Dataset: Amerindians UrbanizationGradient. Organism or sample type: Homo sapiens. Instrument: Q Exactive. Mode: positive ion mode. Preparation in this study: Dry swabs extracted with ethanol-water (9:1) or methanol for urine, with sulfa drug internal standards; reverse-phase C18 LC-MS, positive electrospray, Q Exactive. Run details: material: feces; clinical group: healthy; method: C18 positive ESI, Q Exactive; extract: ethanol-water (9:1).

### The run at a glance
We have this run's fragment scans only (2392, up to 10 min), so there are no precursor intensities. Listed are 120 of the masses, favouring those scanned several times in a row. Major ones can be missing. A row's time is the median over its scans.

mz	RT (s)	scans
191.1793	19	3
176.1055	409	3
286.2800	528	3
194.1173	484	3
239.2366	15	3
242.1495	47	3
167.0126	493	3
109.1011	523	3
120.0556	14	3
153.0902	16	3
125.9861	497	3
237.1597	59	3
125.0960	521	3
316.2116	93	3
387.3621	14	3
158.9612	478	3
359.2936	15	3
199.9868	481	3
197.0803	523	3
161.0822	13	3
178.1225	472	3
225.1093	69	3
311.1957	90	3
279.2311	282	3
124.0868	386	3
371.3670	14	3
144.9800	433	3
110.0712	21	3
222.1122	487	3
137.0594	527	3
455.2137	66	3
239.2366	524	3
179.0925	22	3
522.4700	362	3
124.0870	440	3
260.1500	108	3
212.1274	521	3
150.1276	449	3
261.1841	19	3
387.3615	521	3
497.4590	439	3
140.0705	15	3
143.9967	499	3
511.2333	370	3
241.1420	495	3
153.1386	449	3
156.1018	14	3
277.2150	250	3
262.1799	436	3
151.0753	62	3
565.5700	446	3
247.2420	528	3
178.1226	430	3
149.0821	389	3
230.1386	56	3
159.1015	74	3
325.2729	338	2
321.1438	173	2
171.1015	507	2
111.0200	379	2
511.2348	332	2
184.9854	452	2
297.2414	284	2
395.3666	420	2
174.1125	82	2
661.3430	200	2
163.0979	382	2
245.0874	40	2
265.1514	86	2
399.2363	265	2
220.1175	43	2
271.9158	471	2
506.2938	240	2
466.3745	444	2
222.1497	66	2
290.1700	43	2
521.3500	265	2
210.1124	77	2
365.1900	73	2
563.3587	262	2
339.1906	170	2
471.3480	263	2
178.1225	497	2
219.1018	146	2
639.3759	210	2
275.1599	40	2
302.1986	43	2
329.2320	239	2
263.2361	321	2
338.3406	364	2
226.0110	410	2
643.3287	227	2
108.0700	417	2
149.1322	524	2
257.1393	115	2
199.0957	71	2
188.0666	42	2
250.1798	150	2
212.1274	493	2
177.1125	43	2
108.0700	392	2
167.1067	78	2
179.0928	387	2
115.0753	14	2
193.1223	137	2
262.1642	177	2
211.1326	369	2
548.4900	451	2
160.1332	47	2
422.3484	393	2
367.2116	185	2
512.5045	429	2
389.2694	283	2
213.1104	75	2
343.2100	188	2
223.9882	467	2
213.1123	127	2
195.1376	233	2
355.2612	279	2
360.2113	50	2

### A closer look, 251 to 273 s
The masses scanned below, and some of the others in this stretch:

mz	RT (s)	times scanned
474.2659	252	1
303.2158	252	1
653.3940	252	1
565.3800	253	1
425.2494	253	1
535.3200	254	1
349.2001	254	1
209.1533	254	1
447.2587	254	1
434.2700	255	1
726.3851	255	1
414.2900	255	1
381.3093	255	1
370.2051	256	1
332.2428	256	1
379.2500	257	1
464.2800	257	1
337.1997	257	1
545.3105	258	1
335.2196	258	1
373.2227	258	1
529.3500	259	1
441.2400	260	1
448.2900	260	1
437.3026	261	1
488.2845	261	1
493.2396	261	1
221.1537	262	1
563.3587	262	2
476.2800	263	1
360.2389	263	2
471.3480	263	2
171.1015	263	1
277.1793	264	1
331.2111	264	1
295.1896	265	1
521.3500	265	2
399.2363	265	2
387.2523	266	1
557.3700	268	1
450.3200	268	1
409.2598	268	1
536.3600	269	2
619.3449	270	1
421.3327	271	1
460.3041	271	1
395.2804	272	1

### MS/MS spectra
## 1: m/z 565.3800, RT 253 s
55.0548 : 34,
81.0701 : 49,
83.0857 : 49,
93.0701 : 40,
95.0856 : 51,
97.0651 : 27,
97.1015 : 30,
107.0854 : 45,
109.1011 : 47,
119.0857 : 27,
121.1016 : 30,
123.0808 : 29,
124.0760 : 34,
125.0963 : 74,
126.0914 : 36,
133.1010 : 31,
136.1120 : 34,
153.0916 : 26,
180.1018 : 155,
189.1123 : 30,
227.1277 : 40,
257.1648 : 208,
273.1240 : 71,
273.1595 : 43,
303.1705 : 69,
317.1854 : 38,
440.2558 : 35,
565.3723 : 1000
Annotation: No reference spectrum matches. No formula scored well. Fragments with one fitting formula: 136.1120 C9H14N+, 133.1010 C10H13+, 119.0857 C9H11+, 109.1011 C8H13+, 107.0854 C8H11+, 97.1015 C7H13+, 95.0856 C7H11+, 93.0701 C7H9+, 83.0857 C6H11+, 81.0701 C6H9+, 55.0548 C4H7+.

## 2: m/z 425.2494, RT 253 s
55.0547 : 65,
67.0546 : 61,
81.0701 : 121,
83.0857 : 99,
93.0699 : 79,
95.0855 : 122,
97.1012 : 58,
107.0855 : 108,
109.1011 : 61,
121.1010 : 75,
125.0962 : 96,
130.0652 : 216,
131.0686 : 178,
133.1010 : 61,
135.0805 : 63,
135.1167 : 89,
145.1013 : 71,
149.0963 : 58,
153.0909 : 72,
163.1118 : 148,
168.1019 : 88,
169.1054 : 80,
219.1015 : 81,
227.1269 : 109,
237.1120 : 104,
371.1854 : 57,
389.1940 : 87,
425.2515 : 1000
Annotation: Ion C21H38NaO7+, likely [M+Na]+ of C21H38O7; structure open. A better scan would help confirm this. Confidence 0.70.
Peaks:
- 55.0547 = C4H7+
- 67.0546 = C5H7+
- 81.0701 = C6H9+
- 83.0857 = C6H11+
- 93.0699 = C7H9+
- 95.0855 = C7H11+
- 97.1012 = C7H13+
- 107.0855 = C8H11+
- 109.1011 = C8H13+
- 133.1010 = C10H13+
- 135.0805 = C9H11O+
- 135.1167 = C10H15+
- 145.1013 = C11H13+
- 149.0963 = C10H13O+
- 153.0909 = C9H13O2+
- 163.1118 = C11H15O+
- 219.1015 = C13H15O3+
- 425.2515 = C21H38NaO7+ (precursor)

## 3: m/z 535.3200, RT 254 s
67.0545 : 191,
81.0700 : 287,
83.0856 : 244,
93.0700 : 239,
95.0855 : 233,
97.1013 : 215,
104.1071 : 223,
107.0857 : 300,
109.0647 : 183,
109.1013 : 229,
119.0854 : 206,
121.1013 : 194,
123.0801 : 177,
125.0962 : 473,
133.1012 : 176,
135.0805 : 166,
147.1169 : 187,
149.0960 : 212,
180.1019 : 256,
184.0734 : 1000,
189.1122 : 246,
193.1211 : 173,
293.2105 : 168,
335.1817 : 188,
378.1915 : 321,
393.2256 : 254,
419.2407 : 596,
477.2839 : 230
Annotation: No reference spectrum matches. No formula scored well. Fragments with one fitting formula: 147.1169 C11H15+, 133.1012 C10H13+, 119.0854 C9H11+, 109.1013 C8H13+, 107.0857 C8H11+, 104.1071 C5H14NO+, 97.1013 C7H13+, 95.0855 C7H11+, 93.0700 C7H9+, 83.0856 C6H11+, 81.0700 C6H9+, 67.0545 C5H7+.

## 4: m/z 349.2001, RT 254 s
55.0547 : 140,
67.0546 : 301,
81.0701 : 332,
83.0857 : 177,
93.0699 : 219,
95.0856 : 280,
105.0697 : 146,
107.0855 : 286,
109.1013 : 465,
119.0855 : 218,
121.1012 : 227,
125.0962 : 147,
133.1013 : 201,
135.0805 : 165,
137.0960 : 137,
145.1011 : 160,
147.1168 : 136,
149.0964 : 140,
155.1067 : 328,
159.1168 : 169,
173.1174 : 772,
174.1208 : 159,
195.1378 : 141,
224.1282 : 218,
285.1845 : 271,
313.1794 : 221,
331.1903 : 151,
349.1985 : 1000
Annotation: Tentative composition C18H30NaO5+. Confidence 0.67.
Peaks:
- 55.0547 = C4H7+
- 67.0546 = C5H7+
- 81.0701 = C6H9+
- 83.0857 = C6H11+
- 93.0699 = C7H9+
- 95.0856 = C7H11+
- 105.0697 = C8H9+
- 107.0855 = C8H11+
- 109.1013 = C8H13+
- 119.0855 = C9H11+
- 133.1013 = C10H13+
- 135.0805 = C9H11O+
- 137.0960 = C9H13O+
- 145.1011 = C11H13+
- 147.1168 = C11H15+
- 149.0964 = C10H13O+
- 155.1067 = C9H15O2+
- 159.1168 = C12H15+
- 173.1174 = C9H17O3+
- 195.1378 = C12H19O2+
- 285.1845 = C17H26NaO2+
- 331.1903 = C18H28NaO4+
- 349.1985 = C18H30NaO5+ (precursor)

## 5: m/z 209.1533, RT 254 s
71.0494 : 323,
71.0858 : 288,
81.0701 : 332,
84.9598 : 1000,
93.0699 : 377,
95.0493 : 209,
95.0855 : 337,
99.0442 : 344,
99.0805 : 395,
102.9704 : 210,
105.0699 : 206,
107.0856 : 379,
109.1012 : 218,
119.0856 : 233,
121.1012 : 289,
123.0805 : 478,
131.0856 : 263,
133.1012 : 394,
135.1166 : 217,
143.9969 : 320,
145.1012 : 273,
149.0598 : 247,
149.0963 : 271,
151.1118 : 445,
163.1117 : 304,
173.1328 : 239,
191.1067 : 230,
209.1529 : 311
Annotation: Ion C13H21O2+, likely [M+H]+ of C13H20O2; structure open. Confidence 0.79.
Peaks:
- 71.0494 = C4H7O+
- 71.0858 = C5H11+
- 81.0701 = C6H9+
- 93.0699 = C7H9+
- 95.0493 = C6H7O+
- 95.0855 = C7H11+
- 99.0442 = C5H7O2+
- 99.0805 = C6H11O+
- 105.0699 = C8H9+
- 107.0856 = C8H11+
- 109.1012 = C8H13+
- 119.0856 = C9H11+
- 123.0805 = C8H11O+
- 131.0856 = C10H11+
- 133.1012 = C10H13+
- 135.1166 = C10H15+
- 145.1012 = C11H13+
- 149.0963 = C10H13O+
- 151.1118 = C10H15O+
- 163.1117 = C11H15O+
- 173.1328 = C13H17+
- 209.1529 = C13H21O2+ (precursor)
Candidates for C13H20O2 [M+H]+, with the chance of each:
- CC(=O)C=CC12OC1(C)CCCC2(C)C (0.10)
- CC(=O)C=CC1C(C)=CC(O)CC1(C)C (0.06)
- something else (0.84)

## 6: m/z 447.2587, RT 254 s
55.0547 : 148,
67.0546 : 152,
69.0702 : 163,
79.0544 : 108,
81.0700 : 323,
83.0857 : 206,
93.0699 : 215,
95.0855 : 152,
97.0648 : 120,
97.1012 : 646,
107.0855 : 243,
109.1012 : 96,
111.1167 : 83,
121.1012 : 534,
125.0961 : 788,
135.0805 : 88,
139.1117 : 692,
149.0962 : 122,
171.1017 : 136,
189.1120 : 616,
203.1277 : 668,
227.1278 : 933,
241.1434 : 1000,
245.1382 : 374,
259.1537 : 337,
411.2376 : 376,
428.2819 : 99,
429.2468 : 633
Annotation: Tentative composition C22H39O9+.
Peaks:
- 55.0547 = C4H7+
- 67.0546 = C5H7+
- 69.0702 = C5H9+
- 79.0544 = C6H7+
- 81.0700 = C6H9+
- 83.0857 = C6H11+
- 93.0699 = C7H9+
- 95.0855 = C7H11+
- 97.0648 = C6H9O+
- 97.1012 = C7H13+
- 107.0855 = C8H11+
- 109.1012 = C8H13+
- 111.1167 = C8H15+
- 135.0805 = C9H11O+
- 139.1117 = C9H15O+
- 149.0962 = C10H13O+
- 171.1017 = C9H15O3+
- 189.1120 = C9H17O4+
- 203.1277 = C10H19O4+
- 227.1278 = C12H19O4+
- 241.1434 = C13H21O4+
- 245.1382 = C12H21O5+
- 259.1537 = C13H23O5+
- 411.2376 = C22H35O7+
- 429.2468 = C22H37O8+

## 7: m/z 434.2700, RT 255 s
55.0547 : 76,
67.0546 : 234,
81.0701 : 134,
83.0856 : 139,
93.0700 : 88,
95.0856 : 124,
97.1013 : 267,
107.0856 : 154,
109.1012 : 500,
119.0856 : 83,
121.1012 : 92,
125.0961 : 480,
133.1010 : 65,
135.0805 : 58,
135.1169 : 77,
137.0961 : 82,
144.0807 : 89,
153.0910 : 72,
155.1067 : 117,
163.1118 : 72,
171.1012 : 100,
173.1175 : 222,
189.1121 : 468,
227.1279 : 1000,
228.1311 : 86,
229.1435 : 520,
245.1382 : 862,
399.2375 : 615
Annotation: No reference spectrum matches. No formula scored well. Fragments with one fitting formula: 144.0807 C10H10N+, 135.1169 C10H15+, 133.1010 C10H13+, 119.0856 C9H11+, 109.1012 C8H13+, 107.0856 C8H11+, 97.1013 C7H13+, 95.0856 C7H11+, 93.0700 C7H9+, 83.0856 C6H11+, 81.0701 C6H9+, 67.0546 C5H7+, 55.0547 C4H7+.

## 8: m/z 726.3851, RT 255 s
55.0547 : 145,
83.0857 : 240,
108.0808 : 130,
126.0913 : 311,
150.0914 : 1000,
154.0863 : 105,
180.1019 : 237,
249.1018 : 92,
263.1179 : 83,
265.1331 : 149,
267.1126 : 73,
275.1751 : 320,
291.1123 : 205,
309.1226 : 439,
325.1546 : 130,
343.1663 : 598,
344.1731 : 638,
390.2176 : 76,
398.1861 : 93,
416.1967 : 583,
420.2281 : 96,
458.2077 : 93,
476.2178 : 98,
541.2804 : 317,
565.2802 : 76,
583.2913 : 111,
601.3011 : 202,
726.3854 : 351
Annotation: Tentative composition C41H52N5O7+. Confidence 0.54.
Peaks:
- 55.0547 = C4H7+
- 83.0857 = C6H11+
- 108.0808 = C7H10N+
- 126.0913 = C7H12NO+
- 150.0914 = C9H12NO+
- 154.0863 = C8H12NO2+
- 180.1019 = C10H14NO2+
- 249.1018 = C16H13N2O+
- 263.1179 = C17H15N2O+
- 265.1331 = C17H17N2O+
- 267.1126 = C16H15N2O2+
- 275.1751 = C16H23N2O2+
- 291.1123 = C18H15N2O2+
- 309.1226 = C18H17N2O3+
- 325.1546 = C19H21N2O3+
- 343.1663 = C19H23N2O4+
- 390.2176 = C24H28N3O2+
- 398.1861 = C25H24N3O2+
- 416.1967 = C25H26N3O3+
- 420.2281 = C25H30N3O3+
- 458.2077 = C27H28N3O4+
- 476.2178 = C27H30N3O5+
- 541.2804 = C32H37N4O4+
- 565.2802 = C34H37N4O4+
- 601.3011 = C34H41N4O6+
- 726.3854 = C41H52N5O7+ (precursor)

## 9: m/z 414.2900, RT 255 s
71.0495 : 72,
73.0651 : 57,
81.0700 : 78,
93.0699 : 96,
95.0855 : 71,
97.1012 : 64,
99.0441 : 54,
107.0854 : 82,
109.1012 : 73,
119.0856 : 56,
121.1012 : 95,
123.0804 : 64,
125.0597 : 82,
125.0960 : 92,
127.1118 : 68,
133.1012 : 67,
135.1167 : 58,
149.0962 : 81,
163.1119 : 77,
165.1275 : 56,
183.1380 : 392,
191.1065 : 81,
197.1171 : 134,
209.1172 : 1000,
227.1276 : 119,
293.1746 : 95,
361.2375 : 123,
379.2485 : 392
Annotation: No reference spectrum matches. No formula scored well. Fragments with one fitting formula: 135.1167 C10H15+, 133.1012 C10H13+, 119.0856 C9H11+, 109.1012 C8H13+, 107.0854 C8H11+, 97.1012 C7H13+, 95.0855 C7H11+, 93.0699 C7H9+, 81.0700 C6H9+.

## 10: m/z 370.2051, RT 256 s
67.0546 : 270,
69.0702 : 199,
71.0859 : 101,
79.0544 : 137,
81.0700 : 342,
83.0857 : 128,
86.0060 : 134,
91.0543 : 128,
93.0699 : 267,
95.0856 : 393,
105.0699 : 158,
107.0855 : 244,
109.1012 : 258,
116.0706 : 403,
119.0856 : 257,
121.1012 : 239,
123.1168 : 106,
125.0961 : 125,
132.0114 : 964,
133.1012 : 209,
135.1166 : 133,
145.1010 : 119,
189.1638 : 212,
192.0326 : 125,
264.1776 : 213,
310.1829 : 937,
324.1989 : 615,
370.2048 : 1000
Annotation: Ion C19H32NO4S+, likely [M+H]+ of C19H31NO4S; structure open. Confidence 0.85. Likely class: Carboxylic acids and derivatives.
Peaks:
- 67.0546 = C5H7+
- 69.0702 = C5H9+
- 71.0859 = C5H11+
- 79.0544 = C6H7+
- 81.0700 = C6H9+
- 83.0857 = C6H11+
- 86.0060 = C3H4NS+
- 91.0543 = C7H7+
- 93.0699 = C7H9+
- 95.0856 = C7H11+
- 105.0699 = C8H9+
- 107.0855 = C8H11+
- 109.1012 = C8H13+
- 116.0706 = C5H10NO2+
- 119.0856 = C9H11+
- 123.1168 = C9H15+
- 132.0114 = C4H6NO2S+
- 133.1012 = C10H13+
- 135.1166 = C10H15+
- 145.1010 = C11H13+
- 189.1638 = C14H21+
- 192.0326 = C6H10NO4S+
- 264.1776 = C16H26NS+
- 310.1829 = C17H28NO2S+
- 324.1989 = C18H30NO2S+
- 370.2048 = C19H32NO4S+ (precursor)

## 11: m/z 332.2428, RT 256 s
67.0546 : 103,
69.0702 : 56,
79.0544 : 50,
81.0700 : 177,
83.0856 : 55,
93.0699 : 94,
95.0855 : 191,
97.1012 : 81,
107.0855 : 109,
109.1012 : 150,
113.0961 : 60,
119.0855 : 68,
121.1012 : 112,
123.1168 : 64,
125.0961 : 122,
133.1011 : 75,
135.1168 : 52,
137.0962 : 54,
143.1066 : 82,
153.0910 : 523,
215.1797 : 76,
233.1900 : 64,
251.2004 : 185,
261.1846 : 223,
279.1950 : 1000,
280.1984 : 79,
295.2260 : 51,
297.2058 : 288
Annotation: [M+NH4]+ of C17H30O5; a weak lead is 5-oxoheptadecanedioic acid, O=C(O)CCCCCCCCCCCC(=O)CCCC(=O)O or something close to it. Confidence 0.51. Likely class: Fatty Acyls.
Peaks:
- 67.0546 = C5H7+
- 69.0702 = C5H9+
- 79.0544 = C6H7+
- 81.0700 = C6H9+
- 83.0856 = C6H11+
- 93.0699 = C7H9+
- 95.0855 = C7H11+
- 97.1012 = C7H13+
- 107.0855 = C8H11+
- 109.1012 = C8H13+
- 113.0961 = C7H13O+
- 119.0855 = C9H11+
- 123.1168 = C9H15+
- 133.1011 = C10H13+
- 135.1168 = C10H15+
- 137.0962 = C9H13O+
- 143.1066 = C8H15O2+
- 153.0910 = C9H13O2+
- 215.1797 = C16H23+
- 233.1900 = C16H25O+
- 251.2004 = C16H27O2+
- 261.1846 = C17H25O2+
- 279.1950 = C17H27O3+
- 297.2058 = C17H29O4+

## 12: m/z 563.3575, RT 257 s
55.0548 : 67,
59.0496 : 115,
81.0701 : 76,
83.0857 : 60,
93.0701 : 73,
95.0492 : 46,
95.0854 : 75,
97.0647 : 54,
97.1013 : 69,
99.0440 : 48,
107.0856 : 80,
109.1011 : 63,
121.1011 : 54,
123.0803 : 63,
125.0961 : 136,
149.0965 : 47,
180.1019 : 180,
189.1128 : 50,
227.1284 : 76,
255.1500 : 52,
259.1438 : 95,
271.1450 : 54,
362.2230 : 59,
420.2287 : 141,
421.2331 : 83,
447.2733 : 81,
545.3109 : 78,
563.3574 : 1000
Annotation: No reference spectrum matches. No formula scored well. Fragments with one fitting formula: 109.1011 C8H13+, 107.0856 C8H11+, 97.1013 C7H13+, 95.0854 C7H11+, 93.0701 C7H9+, 83.0857 C6H11+, 81.0701 C6H9+, 59.0496 C3H7O+, 55.0548 C4H7+.

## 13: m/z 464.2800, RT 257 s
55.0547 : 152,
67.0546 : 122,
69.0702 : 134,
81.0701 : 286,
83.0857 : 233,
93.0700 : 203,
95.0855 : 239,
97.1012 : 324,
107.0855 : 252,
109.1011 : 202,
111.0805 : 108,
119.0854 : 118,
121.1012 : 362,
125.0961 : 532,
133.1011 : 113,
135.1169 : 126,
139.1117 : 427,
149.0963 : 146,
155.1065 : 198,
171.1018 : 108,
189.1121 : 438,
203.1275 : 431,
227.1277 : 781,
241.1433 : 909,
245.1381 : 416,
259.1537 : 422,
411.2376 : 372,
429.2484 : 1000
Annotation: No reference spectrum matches. No formula scored well. Fragments with one fitting formula: 135.1169 C10H15+, 133.1011 C10H13+, 119.0854 C9H11+, 109.1011 C8H13+, 107.0855 C8H11+, 97.1012 C7H13+, 95.0855 C7H11+, 93.0700 C7H9+, 83.0857 C6H11+, 81.0701 C6H9+, 69.0702 C5H9+, 67.0546 C5H7+, 55.0547 C4H7+.

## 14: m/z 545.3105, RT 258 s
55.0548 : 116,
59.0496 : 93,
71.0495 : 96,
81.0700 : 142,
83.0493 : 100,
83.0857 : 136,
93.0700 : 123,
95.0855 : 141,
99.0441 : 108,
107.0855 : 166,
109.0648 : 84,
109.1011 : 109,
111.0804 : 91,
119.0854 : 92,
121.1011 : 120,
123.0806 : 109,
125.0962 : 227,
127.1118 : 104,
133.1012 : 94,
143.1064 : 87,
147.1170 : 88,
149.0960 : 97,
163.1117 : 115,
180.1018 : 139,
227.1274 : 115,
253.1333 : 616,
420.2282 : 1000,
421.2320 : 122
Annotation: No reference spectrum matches. No formula scored well. Fragments with one fitting formula: 147.1170 C11H15+, 133.1012 C10H13+, 119.0854 C9H11+, 109.1011 C8H13+, 107.0855 C8H11+, 95.0855 C7H11+, 93.0700 C7H9+, 83.0857 C6H11+, 81.0700 C6H9+, 59.0496 C3H7O+, 55.0548 C4H7+.

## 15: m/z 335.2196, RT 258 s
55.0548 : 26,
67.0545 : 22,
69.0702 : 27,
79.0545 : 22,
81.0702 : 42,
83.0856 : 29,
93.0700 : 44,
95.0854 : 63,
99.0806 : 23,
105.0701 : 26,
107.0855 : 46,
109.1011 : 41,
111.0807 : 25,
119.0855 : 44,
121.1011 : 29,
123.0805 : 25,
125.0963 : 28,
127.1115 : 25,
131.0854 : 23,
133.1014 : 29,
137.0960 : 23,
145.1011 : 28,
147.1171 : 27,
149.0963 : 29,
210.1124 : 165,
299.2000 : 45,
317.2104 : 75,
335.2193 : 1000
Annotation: Ion formula C18H32NaO4+; adduct and structure open. This ion alone may not settle the call. Confidence 0.92.
Peaks:
- 55.0548 = C4H7+
- 67.0545 = C5H7+
- 69.0702 = C5H9+
- 79.0545 = C6H7+
- 81.0702 = C6H9+
- 83.0856 = C6H11+
- 93.0700 = C7H9+
- 95.0854 = C7H11+
- 99.0806 = C6H11O+
- 105.0701 = C8H9+
- 107.0855 = C8H11+
- 109.1011 = C8H13+
- 111.0807 = C7H11O+
- 119.0855 = C9H11+
- 123.0805 = C8H11O+
- 127.1115 = C8H15O+
- 131.0854 = C10H11+
- 133.1014 = C10H13+
- 137.0960 = C9H13O+
- 145.1011 = C11H13+
- 147.1171 = C11H15+
- 149.0963 = C10H13O+
- 317.2104 = C18H30NaO3+
- 335.2193 = C18H32NaO4+ (precursor)

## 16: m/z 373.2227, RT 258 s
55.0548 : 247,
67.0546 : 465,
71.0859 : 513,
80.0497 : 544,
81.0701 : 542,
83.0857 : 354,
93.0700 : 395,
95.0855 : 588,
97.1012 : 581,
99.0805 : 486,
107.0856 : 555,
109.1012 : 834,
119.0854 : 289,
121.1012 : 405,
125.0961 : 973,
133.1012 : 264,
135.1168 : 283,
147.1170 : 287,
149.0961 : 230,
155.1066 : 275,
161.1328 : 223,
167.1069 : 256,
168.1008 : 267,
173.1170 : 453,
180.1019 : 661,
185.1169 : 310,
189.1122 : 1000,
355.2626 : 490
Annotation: Ion C19H33O7+, likely [M+H]+ of C19H32O7; structure open. A better scan would help confirm this. Confidence 0.80.
Peaks:
- 55.0548 = C4H7+
- 67.0546 = C5H7+
- 71.0859 = C5H11+
- 81.0701 = C6H9+
- 83.0857 = C6H11+
- 93.0700 = C7H9+
- 95.0855 = C7H11+
- 97.1012 = C7H13+
- 99.0805 = C6H11O+
- 107.0856 = C8H11+
- 109.1012 = C8H13+
- 119.0854 = C9H11+
- 133.1012 = C10H13+
- 135.1168 = C10H15+
- 147.1170 = C11H15+
- 149.0961 = C10H13O+
- 155.1066 = C9H15O2+
- 161.1328 = C12H17+
- 167.1069 = C10H15O2+
- 173.1170 = C9H17O3+
- 185.1169 = C10H17O3+
- 189.1122 = C9H17O4+

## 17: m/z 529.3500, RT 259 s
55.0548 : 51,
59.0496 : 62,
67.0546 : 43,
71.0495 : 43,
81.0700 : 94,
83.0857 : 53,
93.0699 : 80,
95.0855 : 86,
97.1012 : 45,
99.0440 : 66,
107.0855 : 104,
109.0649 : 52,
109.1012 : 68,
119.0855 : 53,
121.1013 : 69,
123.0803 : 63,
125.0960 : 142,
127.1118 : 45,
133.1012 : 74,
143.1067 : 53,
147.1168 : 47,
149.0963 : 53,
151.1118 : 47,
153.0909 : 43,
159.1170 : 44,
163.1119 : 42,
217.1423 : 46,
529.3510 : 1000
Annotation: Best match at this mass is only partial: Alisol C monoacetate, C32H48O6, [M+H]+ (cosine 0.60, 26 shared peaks). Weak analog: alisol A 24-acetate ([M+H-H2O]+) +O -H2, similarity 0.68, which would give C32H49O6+. Candidate ion formulas, none certain: C32H49O6+, score 0.44. Fragments with one fitting formula: 159.1170 C12H15+, 147.1168 C11H15+, 133.1012 C10H13+, 119.0855 C9H11+, 109.1012 C8H13+, 107.0855 C8H11+, 97.1012 C7H13+, 95.0855 C7H11+, 93.0699 C7H9+, 83.0857 C6H11+, 81.0700 C6H9+, 67.0546 C5H7+, 59.0496 C3H7O+, 55.0548 C4H7+.

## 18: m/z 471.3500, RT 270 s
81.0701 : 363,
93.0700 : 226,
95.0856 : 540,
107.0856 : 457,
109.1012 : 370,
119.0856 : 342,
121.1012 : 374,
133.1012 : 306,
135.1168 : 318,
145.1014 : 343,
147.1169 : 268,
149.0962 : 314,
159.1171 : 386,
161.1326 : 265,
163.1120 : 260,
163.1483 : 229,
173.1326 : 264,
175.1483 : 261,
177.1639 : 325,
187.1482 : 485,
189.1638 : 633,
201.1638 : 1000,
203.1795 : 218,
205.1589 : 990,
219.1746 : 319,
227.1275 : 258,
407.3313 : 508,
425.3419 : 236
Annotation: Ion formula C30H47O4+; adduct and structure open. Confidence 1.00. Likely class: Prenol lipids.
Peaks:
- 81.0701 = C6H9+
- 93.0700 = C7H9+
- 95.0856 = C7H11+
- 107.0856 = C8H11+
- 109.1012 = C8H13+
- 119.0856 = C9H11+
- 133.1012 = C10H13+
- 135.1168 = C10H15+
- 145.1014 = C11H13+
- 147.1169 = C11H15+
- 149.0962 = C10H13O+
- 159.1171 = C12H15+
- 161.1326 = C12H17+
- 163.1120 = C11H15O+
- 163.1483 = C12H19+
- 173.1326 = C13H17+
- 175.1483 = C13H19+
- 177.1639 = C13H21+
- 187.1482 = C14H19+
- 189.1638 = C14H21+
- 201.1638 = C15H21+
- 203.1795 = C15H23+
- 205.1589 = C14H21O+
- 219.1746 = C15H23O+
- 227.1275 = C12H19O4+
- 407.3313 = C29H43O+
- 425.3419 = C29H45O2+

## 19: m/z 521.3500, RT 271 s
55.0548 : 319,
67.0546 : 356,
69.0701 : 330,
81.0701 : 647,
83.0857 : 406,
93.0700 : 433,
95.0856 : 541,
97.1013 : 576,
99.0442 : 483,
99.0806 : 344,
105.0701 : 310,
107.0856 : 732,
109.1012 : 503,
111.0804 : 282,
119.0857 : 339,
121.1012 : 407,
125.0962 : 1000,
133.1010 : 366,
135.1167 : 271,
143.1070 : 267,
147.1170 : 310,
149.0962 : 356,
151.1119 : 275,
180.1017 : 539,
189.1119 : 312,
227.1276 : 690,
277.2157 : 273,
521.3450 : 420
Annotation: Tentative composition C30H49O7+. This ion alone may not settle the call. Confidence 0.78.
Peaks:
- 55.0548 = C4H7+
- 67.0546 = C5H7+
- 69.0701 = C5H9+
- 81.0701 = C6H9+
- 83.0857 = C6H11+
- 93.0700 = C7H9+
- 95.0856 = C7H11+
- 97.1013 = C7H13+
- 99.0442 = C5H7O2+
- 99.0806 = C6H11O+
- 105.0701 = C8H9+
- 107.0856 = C8H11+
- 109.1012 = C8H13+
- 111.0804 = C7H11O+
- 119.0857 = C9H11+
- 133.1010 = C10H13+
- 135.1167 = C10H15+
- 143.1070 = C8H15O2+
- 147.1170 = C11H15+
- 149.0962 = C10H13O+
- 151.1119 = C10H15O+
- 189.1119 = C9H17O4+
- 227.1276 = C12H19O4+
- 277.2157 = C18H29O2+
- 521.3450 = C30H49O7+ (precursor)

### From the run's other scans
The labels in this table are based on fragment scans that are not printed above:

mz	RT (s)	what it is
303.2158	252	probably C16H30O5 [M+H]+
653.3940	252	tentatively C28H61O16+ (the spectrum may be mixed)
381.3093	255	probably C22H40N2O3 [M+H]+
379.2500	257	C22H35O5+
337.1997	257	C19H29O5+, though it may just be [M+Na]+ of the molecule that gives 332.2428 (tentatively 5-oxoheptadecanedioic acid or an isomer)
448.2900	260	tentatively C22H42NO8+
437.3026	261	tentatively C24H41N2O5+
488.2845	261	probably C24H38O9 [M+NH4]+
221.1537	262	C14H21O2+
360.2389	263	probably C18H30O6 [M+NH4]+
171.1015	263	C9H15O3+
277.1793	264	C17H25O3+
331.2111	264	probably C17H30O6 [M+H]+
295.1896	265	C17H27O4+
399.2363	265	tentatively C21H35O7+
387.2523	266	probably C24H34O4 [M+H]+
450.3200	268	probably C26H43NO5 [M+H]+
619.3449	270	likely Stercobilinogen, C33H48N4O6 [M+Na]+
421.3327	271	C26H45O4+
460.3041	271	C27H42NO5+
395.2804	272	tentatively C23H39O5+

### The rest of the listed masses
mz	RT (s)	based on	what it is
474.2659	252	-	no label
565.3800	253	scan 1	no label
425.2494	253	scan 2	probably C21H38O7 [M+Na]+
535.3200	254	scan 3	no label
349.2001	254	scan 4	tentatively C18H30NaO5+
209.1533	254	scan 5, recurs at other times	probably C13H20O2 [M+H]+ (perhaps background, or a peak's tail)
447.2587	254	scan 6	tentatively C22H39O9+
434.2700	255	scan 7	no label
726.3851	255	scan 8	tentatively C41H52N5O7+
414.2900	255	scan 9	no label
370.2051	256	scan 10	probably C19H31NO4S [M+H]+
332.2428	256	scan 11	tentatively 5-oxoheptadecanedioic acid or an isomer, C17H30O5 [M+NH4]+
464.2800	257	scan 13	no label
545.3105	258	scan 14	no label
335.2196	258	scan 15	probably C18H32NaO4+
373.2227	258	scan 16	probably C19H32O7 [M+H]+
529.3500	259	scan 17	no label
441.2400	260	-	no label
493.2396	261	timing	probably [M+Na]+ of the molecule that gives 488.2845 (C24H38O9)
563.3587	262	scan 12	no label
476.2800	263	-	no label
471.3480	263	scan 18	C30H47O4+
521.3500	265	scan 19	tentatively C30H49O7+
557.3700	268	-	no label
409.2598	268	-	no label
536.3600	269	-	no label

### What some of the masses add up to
- At 261 s, 2 masses probably come from one molecule, C24H38O9: 488.2845 [M+NH4]+ and 493.2396 [M+Na]+.